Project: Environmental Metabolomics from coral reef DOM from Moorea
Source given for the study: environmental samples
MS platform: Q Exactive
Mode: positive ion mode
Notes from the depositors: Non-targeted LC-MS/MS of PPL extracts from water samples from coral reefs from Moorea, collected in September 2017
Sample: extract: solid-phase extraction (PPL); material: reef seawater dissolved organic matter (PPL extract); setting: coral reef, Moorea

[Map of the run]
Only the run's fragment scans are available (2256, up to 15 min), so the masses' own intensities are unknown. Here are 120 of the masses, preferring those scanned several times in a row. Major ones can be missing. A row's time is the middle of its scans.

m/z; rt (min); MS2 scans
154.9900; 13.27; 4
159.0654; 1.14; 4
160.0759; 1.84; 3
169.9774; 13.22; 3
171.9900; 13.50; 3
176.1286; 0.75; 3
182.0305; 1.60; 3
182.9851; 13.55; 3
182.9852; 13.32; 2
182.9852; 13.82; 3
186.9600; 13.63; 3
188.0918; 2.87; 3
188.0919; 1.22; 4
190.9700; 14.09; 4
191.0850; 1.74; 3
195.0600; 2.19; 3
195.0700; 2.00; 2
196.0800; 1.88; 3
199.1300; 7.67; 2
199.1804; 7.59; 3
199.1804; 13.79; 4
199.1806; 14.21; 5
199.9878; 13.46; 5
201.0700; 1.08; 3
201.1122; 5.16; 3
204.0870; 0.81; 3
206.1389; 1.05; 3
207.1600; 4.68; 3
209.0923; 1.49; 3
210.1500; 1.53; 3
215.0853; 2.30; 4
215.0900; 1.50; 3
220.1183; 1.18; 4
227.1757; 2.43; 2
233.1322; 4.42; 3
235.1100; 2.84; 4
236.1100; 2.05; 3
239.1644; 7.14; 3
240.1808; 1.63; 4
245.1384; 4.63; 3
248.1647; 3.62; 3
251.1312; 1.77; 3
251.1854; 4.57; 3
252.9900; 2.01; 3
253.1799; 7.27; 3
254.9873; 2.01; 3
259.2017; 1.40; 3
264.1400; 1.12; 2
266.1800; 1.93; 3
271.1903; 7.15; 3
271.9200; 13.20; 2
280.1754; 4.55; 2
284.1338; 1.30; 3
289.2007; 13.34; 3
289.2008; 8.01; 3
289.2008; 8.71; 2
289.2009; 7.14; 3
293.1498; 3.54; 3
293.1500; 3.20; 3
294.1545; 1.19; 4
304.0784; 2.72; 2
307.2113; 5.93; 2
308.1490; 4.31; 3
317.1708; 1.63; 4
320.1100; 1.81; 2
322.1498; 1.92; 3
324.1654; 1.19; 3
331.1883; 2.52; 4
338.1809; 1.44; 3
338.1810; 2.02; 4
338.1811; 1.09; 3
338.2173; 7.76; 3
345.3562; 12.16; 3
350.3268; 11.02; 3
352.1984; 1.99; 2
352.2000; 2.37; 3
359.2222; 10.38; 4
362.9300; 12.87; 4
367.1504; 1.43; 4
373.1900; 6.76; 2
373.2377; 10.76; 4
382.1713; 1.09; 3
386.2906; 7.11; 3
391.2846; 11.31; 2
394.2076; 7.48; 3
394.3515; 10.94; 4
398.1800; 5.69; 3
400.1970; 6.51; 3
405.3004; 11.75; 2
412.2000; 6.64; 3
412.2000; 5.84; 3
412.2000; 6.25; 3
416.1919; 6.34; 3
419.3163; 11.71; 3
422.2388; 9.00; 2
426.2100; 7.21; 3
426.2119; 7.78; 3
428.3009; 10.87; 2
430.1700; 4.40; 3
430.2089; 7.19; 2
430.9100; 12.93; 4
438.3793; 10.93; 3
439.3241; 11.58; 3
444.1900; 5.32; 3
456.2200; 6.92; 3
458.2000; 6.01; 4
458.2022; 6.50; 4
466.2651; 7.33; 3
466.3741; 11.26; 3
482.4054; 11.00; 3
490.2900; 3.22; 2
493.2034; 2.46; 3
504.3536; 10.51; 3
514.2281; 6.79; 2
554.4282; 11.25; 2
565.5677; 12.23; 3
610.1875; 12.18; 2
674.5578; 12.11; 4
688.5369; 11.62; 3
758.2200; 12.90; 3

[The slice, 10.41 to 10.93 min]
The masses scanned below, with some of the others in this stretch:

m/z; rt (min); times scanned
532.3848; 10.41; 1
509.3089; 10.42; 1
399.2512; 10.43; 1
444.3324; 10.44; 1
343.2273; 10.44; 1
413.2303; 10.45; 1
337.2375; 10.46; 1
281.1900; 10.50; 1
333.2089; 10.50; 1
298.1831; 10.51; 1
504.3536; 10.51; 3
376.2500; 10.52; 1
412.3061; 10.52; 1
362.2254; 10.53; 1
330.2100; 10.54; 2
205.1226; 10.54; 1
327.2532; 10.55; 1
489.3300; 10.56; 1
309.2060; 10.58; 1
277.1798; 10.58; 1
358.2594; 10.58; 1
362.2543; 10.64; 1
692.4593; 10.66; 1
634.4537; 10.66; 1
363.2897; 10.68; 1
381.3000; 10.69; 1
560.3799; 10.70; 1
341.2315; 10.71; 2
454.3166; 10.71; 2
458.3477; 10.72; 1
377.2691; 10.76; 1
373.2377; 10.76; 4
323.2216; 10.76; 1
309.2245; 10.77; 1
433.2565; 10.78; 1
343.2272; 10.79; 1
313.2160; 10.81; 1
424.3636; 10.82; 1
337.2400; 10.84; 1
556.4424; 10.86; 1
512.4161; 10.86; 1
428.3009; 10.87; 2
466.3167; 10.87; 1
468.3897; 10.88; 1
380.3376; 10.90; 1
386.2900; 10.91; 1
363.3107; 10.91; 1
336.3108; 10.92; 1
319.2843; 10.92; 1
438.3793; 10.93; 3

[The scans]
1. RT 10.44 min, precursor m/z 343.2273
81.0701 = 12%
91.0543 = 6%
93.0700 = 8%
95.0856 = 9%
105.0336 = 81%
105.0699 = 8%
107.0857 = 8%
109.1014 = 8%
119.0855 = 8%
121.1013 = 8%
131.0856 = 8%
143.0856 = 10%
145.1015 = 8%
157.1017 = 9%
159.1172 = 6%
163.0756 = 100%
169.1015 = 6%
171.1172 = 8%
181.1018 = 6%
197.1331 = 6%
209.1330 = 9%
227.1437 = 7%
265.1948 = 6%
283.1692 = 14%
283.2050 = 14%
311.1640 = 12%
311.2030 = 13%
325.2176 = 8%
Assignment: Composition C22H31O3+; not identified further. Confidence 0.99.
Peak formulas, by exact mass: 325.2176 = C22H29O2+ (H2O lost); 283.2050 = C20H27O+ (C2H4O2 lost); 283.1692 = C19H23O2+ (C3H8O lost); 265.1948 = C20H25+ (C2H6O3 lost); 227.1437 = C16H19O+ (C6H12O2 lost); 209.1330 = C16H17+ (C6H14O3 lost); 197.1331 = C15H17+ (C7H14O3 lost); 181.1018 = C14H13+ (C8H18O3 lost); 171.1172 = C13H15+ (C9H16O3 lost); 169.1015 = C13H13+ (C9H18O3 lost); 163.0756 = C10H11O2+ (C12H20O lost); 159.1172 = C12H15+ (C10H16O3 lost); 157.1017 = C12H13+ (C10H18O3 lost); 145.1015 = C11H13+ (C11H18O3 lost); 143.0856 = C11H11+; 131.0856 = C10H11+; 121.1013 = C9H13+; 119.0855 = C9H11+; 109.1014 = C8H13+; 107.0857 = C8H11+; 105.0699 = C8H9+; 105.0336 = C7H5O+; 95.0856 = C7H11+; 93.0700 = C7H9+; 91.0543 = C7H7+; 81.0701 = C6H9+

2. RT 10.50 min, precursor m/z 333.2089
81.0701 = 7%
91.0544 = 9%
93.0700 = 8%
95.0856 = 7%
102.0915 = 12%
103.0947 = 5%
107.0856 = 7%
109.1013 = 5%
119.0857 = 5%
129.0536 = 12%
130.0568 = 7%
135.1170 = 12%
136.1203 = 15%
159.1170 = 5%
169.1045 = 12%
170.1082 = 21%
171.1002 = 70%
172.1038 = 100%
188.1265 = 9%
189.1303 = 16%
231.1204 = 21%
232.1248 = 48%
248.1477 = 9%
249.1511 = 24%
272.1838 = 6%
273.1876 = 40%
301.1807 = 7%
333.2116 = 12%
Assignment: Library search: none. No formula scored well. Mass differences fit C2H4O2 to 273.1876. By mass alone: 159.1170 C12H15+, 135.1170 C10H15+, 119.0857 C9H11+, 109.1013 C8H13+, 107.0856 C8H11+, 102.0915 C5H12NO+, 95.0856 C7H11+, 93.0700 C7H9+, 91.0544 C7H7+, 81.0701 C6H9+.

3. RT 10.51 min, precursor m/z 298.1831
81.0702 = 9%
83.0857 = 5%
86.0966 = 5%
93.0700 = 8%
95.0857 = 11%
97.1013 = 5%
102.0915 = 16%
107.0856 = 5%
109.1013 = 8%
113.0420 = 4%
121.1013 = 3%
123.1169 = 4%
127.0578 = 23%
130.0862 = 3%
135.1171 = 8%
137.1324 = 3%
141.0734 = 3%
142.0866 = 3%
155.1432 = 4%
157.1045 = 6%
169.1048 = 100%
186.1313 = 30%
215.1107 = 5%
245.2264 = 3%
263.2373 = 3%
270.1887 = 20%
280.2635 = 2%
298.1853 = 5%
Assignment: Best ion formula, uncertain: C16H28NO2S+. Confidence 0.79.
Peak formulas, by exact mass: 298.1853 = C16H28NO2S+ precursor; 270.1887 = C15H28NOS+ (CO lost); 215.1107 = C11H19O2S+ (C5H9N lost); 186.1313 = C10H20NS+ (C6H8O2 lost); 169.1048 = C10H17S+ (C6H11NO2 lost); 157.1045 = C9H17S+ (C7H11NO2 lost); 135.1171 = C10H15+ (C6H13NO2S lost); 127.0578 = C7H11S+ (C9H17NO2 lost); 113.0420 = C6H9S+ (C10H19NO2 lost); 109.1013 = C8H13+ (C8H15NO2S lost); 107.0856 = C8H11+ (C8H17NO2S lost); 102.0915 = C5H12NO+ (C11H16OS lost); 97.1013 = C7H13+; 95.0857 = C7H11+; 93.0700 = C7H9+; 86.0966 = C5H12N+; 83.0857 = C6H11+; 81.0702 = C6H9+

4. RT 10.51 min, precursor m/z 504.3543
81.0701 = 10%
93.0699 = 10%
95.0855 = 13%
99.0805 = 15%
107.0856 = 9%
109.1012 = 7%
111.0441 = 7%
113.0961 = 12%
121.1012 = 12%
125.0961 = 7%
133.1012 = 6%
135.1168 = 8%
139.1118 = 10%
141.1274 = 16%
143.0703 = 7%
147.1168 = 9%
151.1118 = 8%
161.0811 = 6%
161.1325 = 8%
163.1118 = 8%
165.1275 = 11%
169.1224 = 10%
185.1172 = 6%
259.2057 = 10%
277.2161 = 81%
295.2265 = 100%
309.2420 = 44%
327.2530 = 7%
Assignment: Ion C26H50NO8+, likely [M+NH4]+ of C26H46O8; structure open. Confidence 0.86.
Peak formulas, by exact mass: 327.2530 = C19H35O4+ (C7H15NO4 lost); 309.2420 = C19H33O3+ (C7H17NO5 lost); 295.2265 = C18H31O3+; 277.2161 = C18H29O2+; 259.2057 = C18H27O+; 185.1172 = C10H17O3+; 169.1224 = C10H17O2+; 165.1275 = C11H17O+; 163.1118 = C11H15O+; 161.1325 = C12H17+; 161.0811 = C7H13O4+; 151.1118 = C10H15O+; 147.1168 = C11H15+; 143.0703 = C7H11O3+; 141.1274 = C9H17O+; 139.1118 = C9H15O+; 135.1168 = C10H15+; 133.1012 = C10H13+; 125.0961 = C8H13O+; 121.1012 = C9H13+; 113.0961 = C7H13O+; 111.0441 = C6H7O2+; 109.1012 = C8H13+; 107.0856 = C8H11+; 99.0805 = C6H11O+; 95.0855 = C7H11+; 93.0699 = C7H9+; 81.0701 = C6H9+

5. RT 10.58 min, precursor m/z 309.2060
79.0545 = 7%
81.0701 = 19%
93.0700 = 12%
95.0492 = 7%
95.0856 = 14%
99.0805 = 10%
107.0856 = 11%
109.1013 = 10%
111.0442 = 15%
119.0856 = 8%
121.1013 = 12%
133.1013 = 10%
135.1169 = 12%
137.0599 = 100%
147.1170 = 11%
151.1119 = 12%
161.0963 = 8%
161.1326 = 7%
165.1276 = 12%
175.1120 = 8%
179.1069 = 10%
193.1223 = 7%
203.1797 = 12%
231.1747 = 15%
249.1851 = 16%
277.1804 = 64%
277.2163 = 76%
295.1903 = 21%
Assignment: Ion C18H29O4+, likely [M+H]+ of C18H28O4; structure open. Confidence 0.77.
Peak formulas, by exact mass: 295.1903 = C17H27O4+ (CH2 lost); 277.1804 = C17H25O3+ (CH4O lost); 249.1851 = C16H25O2+ (C2H4O2 lost); 231.1747 = C16H23O+ (C2H6O3 lost); 203.1797 = C15H23+ (C3H6O4 lost); 193.1223 = C12H17O2+ (C6H12O2 lost); 179.1069 = C11H15O2+ (C7H14O2 lost); 175.1120 = C12H15O+ (C6H14O3 lost); 165.1276 = C11H17O+ (C7H12O3 lost); 161.1326 = C12H17+ (C6H12O4 lost); 161.0963 = C11H13O+ (C7H16O3 lost); 151.1119 = C10H15O+ (C8H14O3 lost); 147.1170 = C11H15+ (C7H14O4 lost); 137.0599 = C8H9O2+ (C10H20O2 lost); 135.1169 = C10H15+ (C8H14O4 lost); 133.1013 = C10H13+ (C8H16O4 lost); 121.1013 = C9H13+ (C9H16O4 lost); 119.0856 = C9H11+ (C9H18O4 lost); 111.0442 = C6H7O2+ (C12H22O2 lost); 109.1013 = C8H13+; 107.0856 = C8H11+; 99.0805 = C6H11O+; 95.0856 = C7H11+; 95.0492 = C6H7O+; 93.0700 = C7H9+; 81.0701 = C6H9+; 79.0545 = C6H7+

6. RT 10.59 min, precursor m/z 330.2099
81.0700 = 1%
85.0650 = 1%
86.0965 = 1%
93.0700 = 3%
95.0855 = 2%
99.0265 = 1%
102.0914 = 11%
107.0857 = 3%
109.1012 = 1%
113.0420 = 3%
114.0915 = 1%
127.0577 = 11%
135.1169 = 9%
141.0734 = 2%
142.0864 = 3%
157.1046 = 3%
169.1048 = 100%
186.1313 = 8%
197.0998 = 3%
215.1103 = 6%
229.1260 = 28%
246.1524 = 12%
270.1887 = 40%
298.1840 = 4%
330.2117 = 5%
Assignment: Ion C17H32NO3S+, likely [M+H]+ of C17H31NO3S; structure open. Confidence 0.91. Likely class: Carboxylic acids and derivatives.
Peak formulas, by exact mass: 330.2117 = C17H32NO3S+ precursor; 298.1840 = C16H28NO2S+ (CH4O lost); 270.1887 = C15H28NOS+ (C2H4O2 lost); 246.1524 = C12H24NO2S+ (C5H8O lost); 229.1260 = C12H21O2S+ (C5H11NO lost); 215.1103 = C11H19O2S+ (C6H13NO lost); 186.1313 = C10H20NS+ (C7H12O3 lost); 169.1048 = C10H17S+ (C7H15NO3 lost); 135.1169 = C10H15+ (C7H17NO3S lost); 127.0577 = C7H11S+; 102.0914 = C5H12NO+

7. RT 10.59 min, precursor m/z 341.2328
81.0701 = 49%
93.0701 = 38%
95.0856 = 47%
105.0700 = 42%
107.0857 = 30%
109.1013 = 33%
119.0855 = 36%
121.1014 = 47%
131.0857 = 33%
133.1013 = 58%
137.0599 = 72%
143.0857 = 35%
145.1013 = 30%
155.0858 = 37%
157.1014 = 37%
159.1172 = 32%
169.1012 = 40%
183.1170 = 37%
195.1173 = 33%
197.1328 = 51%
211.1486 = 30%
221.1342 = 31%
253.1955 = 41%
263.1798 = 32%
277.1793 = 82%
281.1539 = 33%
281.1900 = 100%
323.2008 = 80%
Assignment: Ion C19H33O5+, likely [M+H]+ of C19H32O5; structure open. This scan alone may not settle the call. Confidence 0.84.
Peak formulas, by exact mass: 277.1793 = C17H25O3+; 211.1486 = C16H19+; 183.1170 = C14H15+; 169.1012 = C13H13+; 159.1172 = C12H15+; 157.1014 = C12H13+; 155.0858 = C12H11+; 145.1013 = C11H13+; 143.0857 = C11H11+; 137.0599 = C8H9O2+; 133.1013 = C10H13+; 131.0857 = C10H11+; 121.1014 = C9H13+; 119.0855 = C9H11+; 109.1013 = C8H13+; 107.0857 = C8H11+; 105.0700 = C8H9+; 95.0856 = C7H11+; 93.0701 = C7H9+; 81.0701 = C6H9+

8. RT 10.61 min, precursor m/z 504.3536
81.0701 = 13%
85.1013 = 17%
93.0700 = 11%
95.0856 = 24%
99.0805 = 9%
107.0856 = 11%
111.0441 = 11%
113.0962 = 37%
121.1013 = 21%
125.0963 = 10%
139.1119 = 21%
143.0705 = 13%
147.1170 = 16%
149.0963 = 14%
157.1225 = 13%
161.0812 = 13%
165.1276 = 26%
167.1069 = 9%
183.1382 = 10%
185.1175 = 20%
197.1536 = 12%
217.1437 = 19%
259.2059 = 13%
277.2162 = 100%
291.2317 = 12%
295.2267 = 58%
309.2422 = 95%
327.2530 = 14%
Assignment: Ion C26H50NO8+, likely [M+NH4]+ of C26H46O8; structure open. Confidence 0.88.
Peak formulas, by exact mass: 327.2530 = C19H35O4+ (C7H15NO4 lost); 309.2422 = C19H33O3+ (C7H17NO5 lost); 295.2267 = C18H31O3+; 277.2162 = C18H29O2+; 259.2059 = C18H27O+; 217.1437 = C11H21O4+; 197.1536 = C12H21O2+; 185.1175 = C10H17O3+; 183.1382 = C11H19O2+; 167.1069 = C10H15O2+; 165.1276 = C11H17O+; 161.0812 = C7H13O4+; 157.1225 = C9H17O2+; 149.0963 = C10H13O+; 147.1170 = C11H15+; 143.0705 = C7H11O3+; 139.1119 = C9H15O+; 125.0963 = C8H13O+; 121.1013 = C9H13+; 113.0962 = C7H13O+; 111.0441 = C6H7O2+; 107.0856 = C8H11+; 99.0805 = C6H11O+; 95.0856 = C7H11+; 93.0700 = C7H9+; 85.1013 = C6H13+; 81.0701 = C6H9+

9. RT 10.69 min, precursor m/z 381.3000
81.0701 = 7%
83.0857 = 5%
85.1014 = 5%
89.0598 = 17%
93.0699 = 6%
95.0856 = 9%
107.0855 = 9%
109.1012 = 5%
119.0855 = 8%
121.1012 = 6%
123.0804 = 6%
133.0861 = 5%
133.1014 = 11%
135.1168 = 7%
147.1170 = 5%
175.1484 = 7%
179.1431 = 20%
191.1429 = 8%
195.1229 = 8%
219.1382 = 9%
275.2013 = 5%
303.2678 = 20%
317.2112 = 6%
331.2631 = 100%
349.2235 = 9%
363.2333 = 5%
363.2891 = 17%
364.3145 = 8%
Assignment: Composition C23H41O4+; not identified further. Confidence 1.00.
Peak formulas, by exact mass: 363.2891 = C23H39O3+ (H2O lost); 331.2631 = C22H35O2+; 303.2678 = C21H35O+ (C2H6O3 lost); 191.1429 = C13H19O+ (C10H22O3 lost); 179.1431 = C12H19O+; 175.1484 = C13H19+; 147.1170 = C11H15+; 135.1168 = C10H15+; 133.1014 = C10H13+; 123.0804 = C8H11O+; 121.1012 = C9H13+; 119.0855 = C9H11+; 109.1012 = C8H13+; 107.0855 = C8H11+; 95.0856 = C7H11+; 93.0699 = C7H9+; 85.1014 = C6H13+; 83.0857 = C6H11+; 81.0701 = C6H9+

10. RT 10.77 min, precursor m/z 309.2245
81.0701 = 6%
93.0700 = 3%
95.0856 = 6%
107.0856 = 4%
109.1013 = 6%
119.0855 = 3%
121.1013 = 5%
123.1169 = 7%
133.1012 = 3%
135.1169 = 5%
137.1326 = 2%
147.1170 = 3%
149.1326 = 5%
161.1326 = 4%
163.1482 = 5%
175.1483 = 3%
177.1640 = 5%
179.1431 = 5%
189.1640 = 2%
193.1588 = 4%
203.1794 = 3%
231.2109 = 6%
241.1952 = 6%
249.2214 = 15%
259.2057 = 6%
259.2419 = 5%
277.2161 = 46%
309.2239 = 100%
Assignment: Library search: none. No formula scored well. By mass alone: 163.1482 C12H19+, 161.1326 C12H17+, 149.1326 C11H17+, 147.1170 C11H15+, 137.1326 C10H17+, 135.1169 C10H15+, 133.1012 C10H13+, 123.1169 C9H15+, 121.1013 C9H13+, 119.0855 C9H11+, 109.1013 C8H13+, 107.0856 C8H11+, 95.0856 C7H11+, 93.0700 C7H9+, 81.0701 C6H9+.

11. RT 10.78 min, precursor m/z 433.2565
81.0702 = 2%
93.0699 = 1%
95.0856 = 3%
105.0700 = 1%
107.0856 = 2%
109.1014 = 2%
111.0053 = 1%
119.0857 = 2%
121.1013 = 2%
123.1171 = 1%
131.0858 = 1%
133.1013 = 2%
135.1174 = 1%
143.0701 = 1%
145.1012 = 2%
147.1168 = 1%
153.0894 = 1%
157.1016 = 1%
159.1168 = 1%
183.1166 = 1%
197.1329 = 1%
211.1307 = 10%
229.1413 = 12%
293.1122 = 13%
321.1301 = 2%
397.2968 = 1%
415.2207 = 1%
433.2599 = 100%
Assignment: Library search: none. No formula scored well. By mass alone: 159.1168 C12H15+, 157.1016 C12H13+, 147.1168 C11H15+, 145.1012 C11H13+, 143.0701 C7H11O3+, 135.1174 C10H15+, 133.1013 C10H13+, 131.0858 C10H11+, 123.1171 C9H15+, 121.1013 C9H13+, 119.0857 C9H11+, 109.1014 C8H13+, 107.0856 C8H11+, 105.0700 C8H9+, 95.0856 C7H11+, 93.0699 C7H9+, 81.0702 C6H9+.

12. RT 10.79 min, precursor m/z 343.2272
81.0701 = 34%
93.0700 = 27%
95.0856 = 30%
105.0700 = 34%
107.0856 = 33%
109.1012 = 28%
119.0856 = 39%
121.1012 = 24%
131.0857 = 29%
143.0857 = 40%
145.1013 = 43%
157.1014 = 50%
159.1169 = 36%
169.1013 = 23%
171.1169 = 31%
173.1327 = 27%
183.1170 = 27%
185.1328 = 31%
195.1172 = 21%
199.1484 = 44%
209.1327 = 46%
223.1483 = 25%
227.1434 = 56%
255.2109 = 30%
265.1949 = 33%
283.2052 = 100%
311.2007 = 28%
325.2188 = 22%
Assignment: Composition C22H31O3+; not identified further. Confidence 1.00.
Peak formulas, by exact mass: 311.2007 = C21H27O2+ (CH4O lost); 283.2052 = C20H27O+ (C2H4O2 lost); 265.1949 = C20H25+ (C2H6O3 lost); 255.2109 = C19H27+ (C3H4O3 lost); 227.1434 = C16H19O+ (C6H12O2 lost); 223.1483 = C17H19+ (C5H12O3 lost); 209.1327 = C16H17+ (C6H14O3 lost); 199.1484 = C15H19+ (C7H12O3 lost); 195.1172 = C15H15+ (C7H16O3 lost); 185.1328 = C14H17+ (C8H14O3 lost); 183.1170 = C14H15+ (C8H16O3 lost); 173.1327 = C13H17+ (C9H14O3 lost); 171.1169 = C13H15+ (C9H16O3 lost); 169.1013 = C13H13+ (C9H18O3 lost); 159.1169 = C12H15+ (C10H16O3 lost); 157.1014 = C12H13+ (C10H18O3 lost); 145.1013 = C11H13+ (C11H18O3 lost); 143.0857 = C11H11+; 131.0857 = C10H11+; 121.1012 = C9H13+; 119.0856 = C9H11+; 109.1012 = C8H13+; 107.0856 = C8H11+; 105.0700 = C8H9+; 95.0856 = C7H11+; 93.0700 = C7H9+; 81.0701 = C6H9+

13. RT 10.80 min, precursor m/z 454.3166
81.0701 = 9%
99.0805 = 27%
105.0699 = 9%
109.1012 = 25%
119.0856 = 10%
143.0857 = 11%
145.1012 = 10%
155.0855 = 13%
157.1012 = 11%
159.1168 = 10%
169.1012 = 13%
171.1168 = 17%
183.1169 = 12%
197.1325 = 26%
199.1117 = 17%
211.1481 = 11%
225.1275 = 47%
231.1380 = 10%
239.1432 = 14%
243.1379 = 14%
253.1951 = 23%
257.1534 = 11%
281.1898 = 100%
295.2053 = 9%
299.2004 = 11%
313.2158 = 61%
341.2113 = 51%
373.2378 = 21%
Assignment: Ion C25H44NO6+, likely [M+NH4]+ of C25H40O6; structure open. Confidence 0.98.
Peak formulas, by exact mass: 373.2378 = C23H33O4+; 341.2113 = C22H29O3+; 243.1379 = C16H19O2+; 239.1432 = C17H19O+; 231.1380 = C15H19O2+; 225.1275 = C16H17O+; 211.1481 = C16H19+; 199.1117 = C14H15O+; 197.1325 = C15H17+; 183.1169 = C14H15+; 171.1168 = C13H15+; 169.1012 = C13H13+; 159.1168 = C12H15+; 157.1012 = C12H13+; 155.0855 = C12H11+; 145.1012 = C11H13+; 143.0857 = C11H11+; 119.0856 = C9H11+; 109.1012 = C8H13+; 105.0699 = C8H9+; 99.0805 = C6H11O+; 81.0701 = C6H9+
Candidates for C25H40O6 [M+NH4]+, with the chance of each: COC1CC2(OC)OC(OC)C3C(OC(C)=O)CC(C(C)=CCC=C(C)C)C3C2C1C 0.12; other 0.88

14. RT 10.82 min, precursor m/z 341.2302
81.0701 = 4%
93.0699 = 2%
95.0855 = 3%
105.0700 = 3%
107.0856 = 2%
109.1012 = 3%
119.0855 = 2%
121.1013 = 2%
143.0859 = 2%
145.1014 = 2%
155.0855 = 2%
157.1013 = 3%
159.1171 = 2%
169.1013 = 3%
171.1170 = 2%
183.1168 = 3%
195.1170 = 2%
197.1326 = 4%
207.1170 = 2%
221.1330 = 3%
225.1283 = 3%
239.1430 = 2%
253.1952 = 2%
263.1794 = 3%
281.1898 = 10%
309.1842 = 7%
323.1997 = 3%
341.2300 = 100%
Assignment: Best ion formula, uncertain: C17H34NaO5+. Another ion of the same compound would help confirm this.

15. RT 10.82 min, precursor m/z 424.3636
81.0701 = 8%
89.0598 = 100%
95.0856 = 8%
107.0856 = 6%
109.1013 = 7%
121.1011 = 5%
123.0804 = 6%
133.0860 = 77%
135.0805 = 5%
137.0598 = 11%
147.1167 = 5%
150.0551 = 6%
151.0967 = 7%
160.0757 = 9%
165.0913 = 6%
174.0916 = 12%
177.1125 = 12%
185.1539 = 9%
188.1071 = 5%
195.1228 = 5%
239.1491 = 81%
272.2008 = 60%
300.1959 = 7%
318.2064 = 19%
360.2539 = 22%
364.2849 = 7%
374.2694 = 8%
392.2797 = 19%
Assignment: [M+NH4]+ of C22H46O6; probably Laureth-5, CCCCCCCCCCCCOCCOCCOCCOCCOCCO or a near isomer. Confidence 0.80.
Peak formulas, by exact mass: 239.1491 = C10H23O6+ (C12H27N lost); 195.1228 = C8H19O5+; 185.1539 = C11H21O2+; 165.0913 = C10H13O2+; 151.0967 = C6H15O4+; 147.1167 = C11H15+; 137.0598 = C8H9O2+; 135.0805 = C9H11O+; 123.0804 = C8H11O+; 121.1011 = C9H13+; 109.1013 = C8H13+; 107.0856 = C8H11+; 95.0856 = C7H11+; 81.0701 = C6H9+

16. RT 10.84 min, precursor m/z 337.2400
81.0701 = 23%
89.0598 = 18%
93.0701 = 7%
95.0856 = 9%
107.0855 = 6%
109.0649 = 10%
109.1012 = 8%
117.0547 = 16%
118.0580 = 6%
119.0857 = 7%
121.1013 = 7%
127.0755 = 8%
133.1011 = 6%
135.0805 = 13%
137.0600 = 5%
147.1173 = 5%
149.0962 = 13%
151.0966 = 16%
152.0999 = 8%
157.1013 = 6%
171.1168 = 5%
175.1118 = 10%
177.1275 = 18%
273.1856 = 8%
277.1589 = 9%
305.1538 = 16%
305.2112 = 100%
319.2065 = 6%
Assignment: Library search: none. No formula scored well. By mass alone: 151.0966 C6H15O4+, 135.0805 C9H11O+, 133.1011 C10H13+, 127.0755 C7H11O2+, 121.1013 C9H13+, 119.0857 C9H11+, 117.0547 C5H9O3+, 109.1012 C8H13+, 109.0649 C7H9O+, 107.0855 C8H11+, 95.0856 C7H11+, 93.0701 C7H9+, 89.0598 C4H9O2+, 81.0701 C6H9+. Possible markers: 89.0598 (polyethylene glycol unit).

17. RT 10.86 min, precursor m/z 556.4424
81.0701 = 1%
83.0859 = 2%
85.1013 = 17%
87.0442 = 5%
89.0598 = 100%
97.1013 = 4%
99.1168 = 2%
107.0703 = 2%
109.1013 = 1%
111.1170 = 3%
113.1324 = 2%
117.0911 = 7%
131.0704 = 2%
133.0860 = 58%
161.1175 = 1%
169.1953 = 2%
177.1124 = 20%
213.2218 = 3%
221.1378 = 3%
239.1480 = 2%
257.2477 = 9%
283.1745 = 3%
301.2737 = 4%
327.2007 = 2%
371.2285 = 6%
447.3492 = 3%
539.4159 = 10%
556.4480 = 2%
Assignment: Tentatively Octaethylene glycol monododecyl ether, CCCCCCCCCCCCOCCOCCOCCOCCOCCOCCOCCOCCO or a related isomer (C28H58O9, [M+NH4]+). Confidence 0.58.
Peak formulas, by exact mass: 556.4480 = C28H62NO9+ precursor; 539.4159 = C28H59O9+ (NH3 lost); 371.2285 = C16H35O9+ (C12H27N lost); 301.2737 = C18H37O3+; 257.2477 = C16H33O2+; 177.1124 = C8H17O4+; 133.0860 = C6H13O3+; 117.0911 = C6H13O2+; 97.1013 = C7H13+; 89.0598 = C4H9O2+; 87.0442 = C4H7O2+; 85.1013 = C6H13+

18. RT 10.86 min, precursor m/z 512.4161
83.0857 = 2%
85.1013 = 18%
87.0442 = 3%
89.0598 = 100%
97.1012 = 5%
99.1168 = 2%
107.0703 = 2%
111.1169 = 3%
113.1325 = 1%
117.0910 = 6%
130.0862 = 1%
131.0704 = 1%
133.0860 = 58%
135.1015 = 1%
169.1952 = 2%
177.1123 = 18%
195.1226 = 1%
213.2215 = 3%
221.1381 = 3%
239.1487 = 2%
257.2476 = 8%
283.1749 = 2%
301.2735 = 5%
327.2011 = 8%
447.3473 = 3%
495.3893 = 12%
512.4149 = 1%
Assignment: [M+NH4]+ of C26H54O8; probably Dodecylheptaglycol, CCCCCCCCCCCCOCCOCCOCCOCCOCCOCCOCCO or a near isomer. Confidence 0.70. Likely class: Organooxygen compounds.
Peak formulas, by exact mass: 512.4149 = C26H58NO8+ precursor; 495.3893 = C26H55O8+ (NH3 lost); 327.2011 = C14H31O8+ (C12H27N lost); 257.2476 = C16H33O2+; 177.1123 = C8H17O4+; 133.0860 = C6H13O3+; 117.0910 = C6H13O2+; 97.1012 = C7H13+; 89.0598 = C4H9O2+; 85.1013 = C6H13+

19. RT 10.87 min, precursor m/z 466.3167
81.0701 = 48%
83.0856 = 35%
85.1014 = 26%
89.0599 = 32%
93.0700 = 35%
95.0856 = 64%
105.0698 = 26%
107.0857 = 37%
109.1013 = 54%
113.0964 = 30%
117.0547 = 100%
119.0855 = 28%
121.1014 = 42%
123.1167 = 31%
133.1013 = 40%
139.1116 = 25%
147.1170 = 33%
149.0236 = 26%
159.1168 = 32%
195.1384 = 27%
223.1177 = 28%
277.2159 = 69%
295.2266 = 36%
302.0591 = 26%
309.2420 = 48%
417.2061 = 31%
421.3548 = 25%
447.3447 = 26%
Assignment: Ion C26H44NO6+, likely [M+NH4]+ of C26H40O6; structure open. Confidence 0.83.
Peak formulas, by exact mass: 309.2420 = C19H33O3+ (C7H11NO3 lost); 295.2266 = C18H31O3+ (C8H13NO3 lost); 277.2159 = C18H29O2+ (C8H15NO4 lost); 223.1177 = C9H19O6+; 195.1384 = C12H19O2+; 159.1168 = C12H15+; 149.0236 = C8H5O3+; 147.1170 = C11H15+; 139.1116 = C9H15O+; 133.1013 = C10H13+; 123.1167 = C9H15+; 121.1014 = C9H13+; 119.0855 = C9H11+; 117.0547 = C5H9O3+; 113.0964 = C7H13O+; 109.1013 = C8H13+; 107.0857 = C8H11+; 105.0698 = C8H9+; 95.0856 = C7H11+; 93.0700 = C7H9+; 85.1014 = C6H13+; 83.0856 = C6H11+; 81.0701 = C6H9+

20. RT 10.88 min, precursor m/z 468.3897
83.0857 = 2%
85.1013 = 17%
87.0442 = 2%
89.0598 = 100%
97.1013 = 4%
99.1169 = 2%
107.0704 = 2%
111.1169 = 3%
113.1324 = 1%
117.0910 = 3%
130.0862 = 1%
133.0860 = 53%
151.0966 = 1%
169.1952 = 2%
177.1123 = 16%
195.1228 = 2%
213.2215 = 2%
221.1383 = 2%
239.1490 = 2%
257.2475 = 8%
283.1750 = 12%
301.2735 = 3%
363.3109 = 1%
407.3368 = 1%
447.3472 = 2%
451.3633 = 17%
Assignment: Ion C24H54NO7+, likely [M+NH4]+ of C24H50O7; structure open. Confidence 0.82. Likely class: Organooxygen compounds.
Peak formulas, by exact mass: 451.3633 = C24H51O7+ (NH3 lost); 283.1750 = C12H27O7+ (C12H27N lost); 257.2475 = C16H33O2+; 85.1013 = C6H13+
Candidates for C24H50O7 [M+NH4]+, with the chance of each: Hexaethylene glycol monododecyl ether, CCCCCCCCCCCCOCCOCCOCCOCCOCCOCCO 0.38; CCCCCCCCCCC(C)OCCOCCOCCOCCOCCOCCO (in silico) 0.05; other 0.57

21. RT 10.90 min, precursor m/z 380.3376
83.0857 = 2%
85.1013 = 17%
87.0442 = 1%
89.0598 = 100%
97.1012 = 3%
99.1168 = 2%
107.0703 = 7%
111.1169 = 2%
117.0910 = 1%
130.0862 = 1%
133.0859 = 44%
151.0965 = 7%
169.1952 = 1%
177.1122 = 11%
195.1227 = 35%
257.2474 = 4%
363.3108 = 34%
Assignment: [M+NH4]+ of C20H42O5; probably 3,6,9,12-Tetraoxatetracosan-1-ol, CCCCCCCCCCCCOCCOCCOCCOCCO or a near isomer. Confidence 0.83. Likely class: Organooxygen compounds.
Peak formulas, by exact mass: 363.3108 = C20H43O5+ (NH3 lost); 195.1227 = C8H19O5+ (C12H27N lost); 151.0965 = C6H15O4+; 107.0703 = C4H11O3+; 85.1013 = C6H13+

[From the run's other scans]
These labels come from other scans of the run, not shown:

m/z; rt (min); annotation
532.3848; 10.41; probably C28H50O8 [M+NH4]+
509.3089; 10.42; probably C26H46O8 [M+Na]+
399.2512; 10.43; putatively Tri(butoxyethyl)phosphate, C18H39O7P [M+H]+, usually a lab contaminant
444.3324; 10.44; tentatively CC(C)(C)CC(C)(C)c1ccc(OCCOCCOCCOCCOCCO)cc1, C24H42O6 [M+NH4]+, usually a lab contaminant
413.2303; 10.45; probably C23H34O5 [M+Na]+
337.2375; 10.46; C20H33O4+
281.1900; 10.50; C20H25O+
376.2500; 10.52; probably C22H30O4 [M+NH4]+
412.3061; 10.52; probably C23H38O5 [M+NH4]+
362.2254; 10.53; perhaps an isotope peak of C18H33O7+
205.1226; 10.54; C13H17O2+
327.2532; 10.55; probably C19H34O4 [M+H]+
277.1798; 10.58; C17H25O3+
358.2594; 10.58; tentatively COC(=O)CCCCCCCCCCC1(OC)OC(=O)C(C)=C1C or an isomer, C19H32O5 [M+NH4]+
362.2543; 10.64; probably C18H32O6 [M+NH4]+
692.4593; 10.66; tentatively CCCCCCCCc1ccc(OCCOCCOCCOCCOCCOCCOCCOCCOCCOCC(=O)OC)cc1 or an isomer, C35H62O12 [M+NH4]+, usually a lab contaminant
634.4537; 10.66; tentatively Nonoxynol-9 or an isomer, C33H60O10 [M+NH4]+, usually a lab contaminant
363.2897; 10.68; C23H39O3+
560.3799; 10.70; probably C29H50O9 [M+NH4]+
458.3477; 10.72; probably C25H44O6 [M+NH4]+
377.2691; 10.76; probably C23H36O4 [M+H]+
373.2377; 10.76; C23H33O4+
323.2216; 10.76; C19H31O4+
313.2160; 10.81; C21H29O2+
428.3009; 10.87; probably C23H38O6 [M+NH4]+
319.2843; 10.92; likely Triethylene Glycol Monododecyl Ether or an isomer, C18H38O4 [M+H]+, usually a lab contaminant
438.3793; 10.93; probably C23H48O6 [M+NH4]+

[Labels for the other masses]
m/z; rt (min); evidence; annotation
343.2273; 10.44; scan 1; C22H31O3+
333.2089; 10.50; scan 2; unknown
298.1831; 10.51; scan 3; tentatively C16H28NO2S+
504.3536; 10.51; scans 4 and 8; probably C26H46O8 [M+NH4]+
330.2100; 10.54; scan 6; probably C17H31NO3S [M+H]+
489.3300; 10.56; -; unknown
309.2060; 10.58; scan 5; probably C18H28O4 [M+H]+
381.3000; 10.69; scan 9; C23H41O4+
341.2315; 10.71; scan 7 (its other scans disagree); probably C19H32O5 [M+H]+
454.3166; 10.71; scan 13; probably C25H40O6 [M+NH4]+
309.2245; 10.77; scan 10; unknown
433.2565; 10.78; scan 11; unknown
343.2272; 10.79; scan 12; C22H31O3+
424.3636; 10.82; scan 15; likely Laureth-5 or an isomer, C22H46O6 [M+NH4]+, usually a lab contaminant
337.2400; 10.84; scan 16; unknown
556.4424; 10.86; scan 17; tentatively Octaethylene glycol monododecyl ether or an isomer, C28H58O9 [M+NH4]+, usually a lab contaminant
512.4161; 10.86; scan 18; likely Dodecylheptaglycol or an isomer, C26H54O8 [M+NH4]+, usually a lab contaminant
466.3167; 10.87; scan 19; probably C26H40O6 [M+NH4]+
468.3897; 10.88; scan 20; probably C24H50O7 [M+NH4]+, in a PEG-type series, so probably a contaminant
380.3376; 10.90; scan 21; likely 3,6,9,12-Tetraoxatetracosan-1-ol or an isomer, C20H42O5 [M+NH4]+, usually a lab contaminant
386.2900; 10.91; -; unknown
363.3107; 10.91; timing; probably [M+H]+ of the molecule that gives 380.3376 (likely 3,6,9,12-Tetraoxatetracosan-1-ol or an isomer), usually a lab contaminant
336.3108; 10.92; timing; probably [M+NH4]+ of the molecule that gives 319.2843 (likely Triethylene Glycol Monododecyl Ether or an isomer), usually a lab contaminant

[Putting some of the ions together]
- At 10.90 min, 2 masses probably come from one molecule, likely 3,6,9,12-Tetraoxatetracosan-1-ol or an isomer (C20H42O5), usually a lab contaminant: 380.3376 [M+NH4]+ and 363.3107 [M+H]+.
- At 10.92 min, 2 masses probably come from one molecule, likely Triethylene Glycol Monododecyl Ether or an isomer (C18H38O4), usually a lab contaminant: 319.2843 [M+H]+ and 336.3108 [M+NH4]+.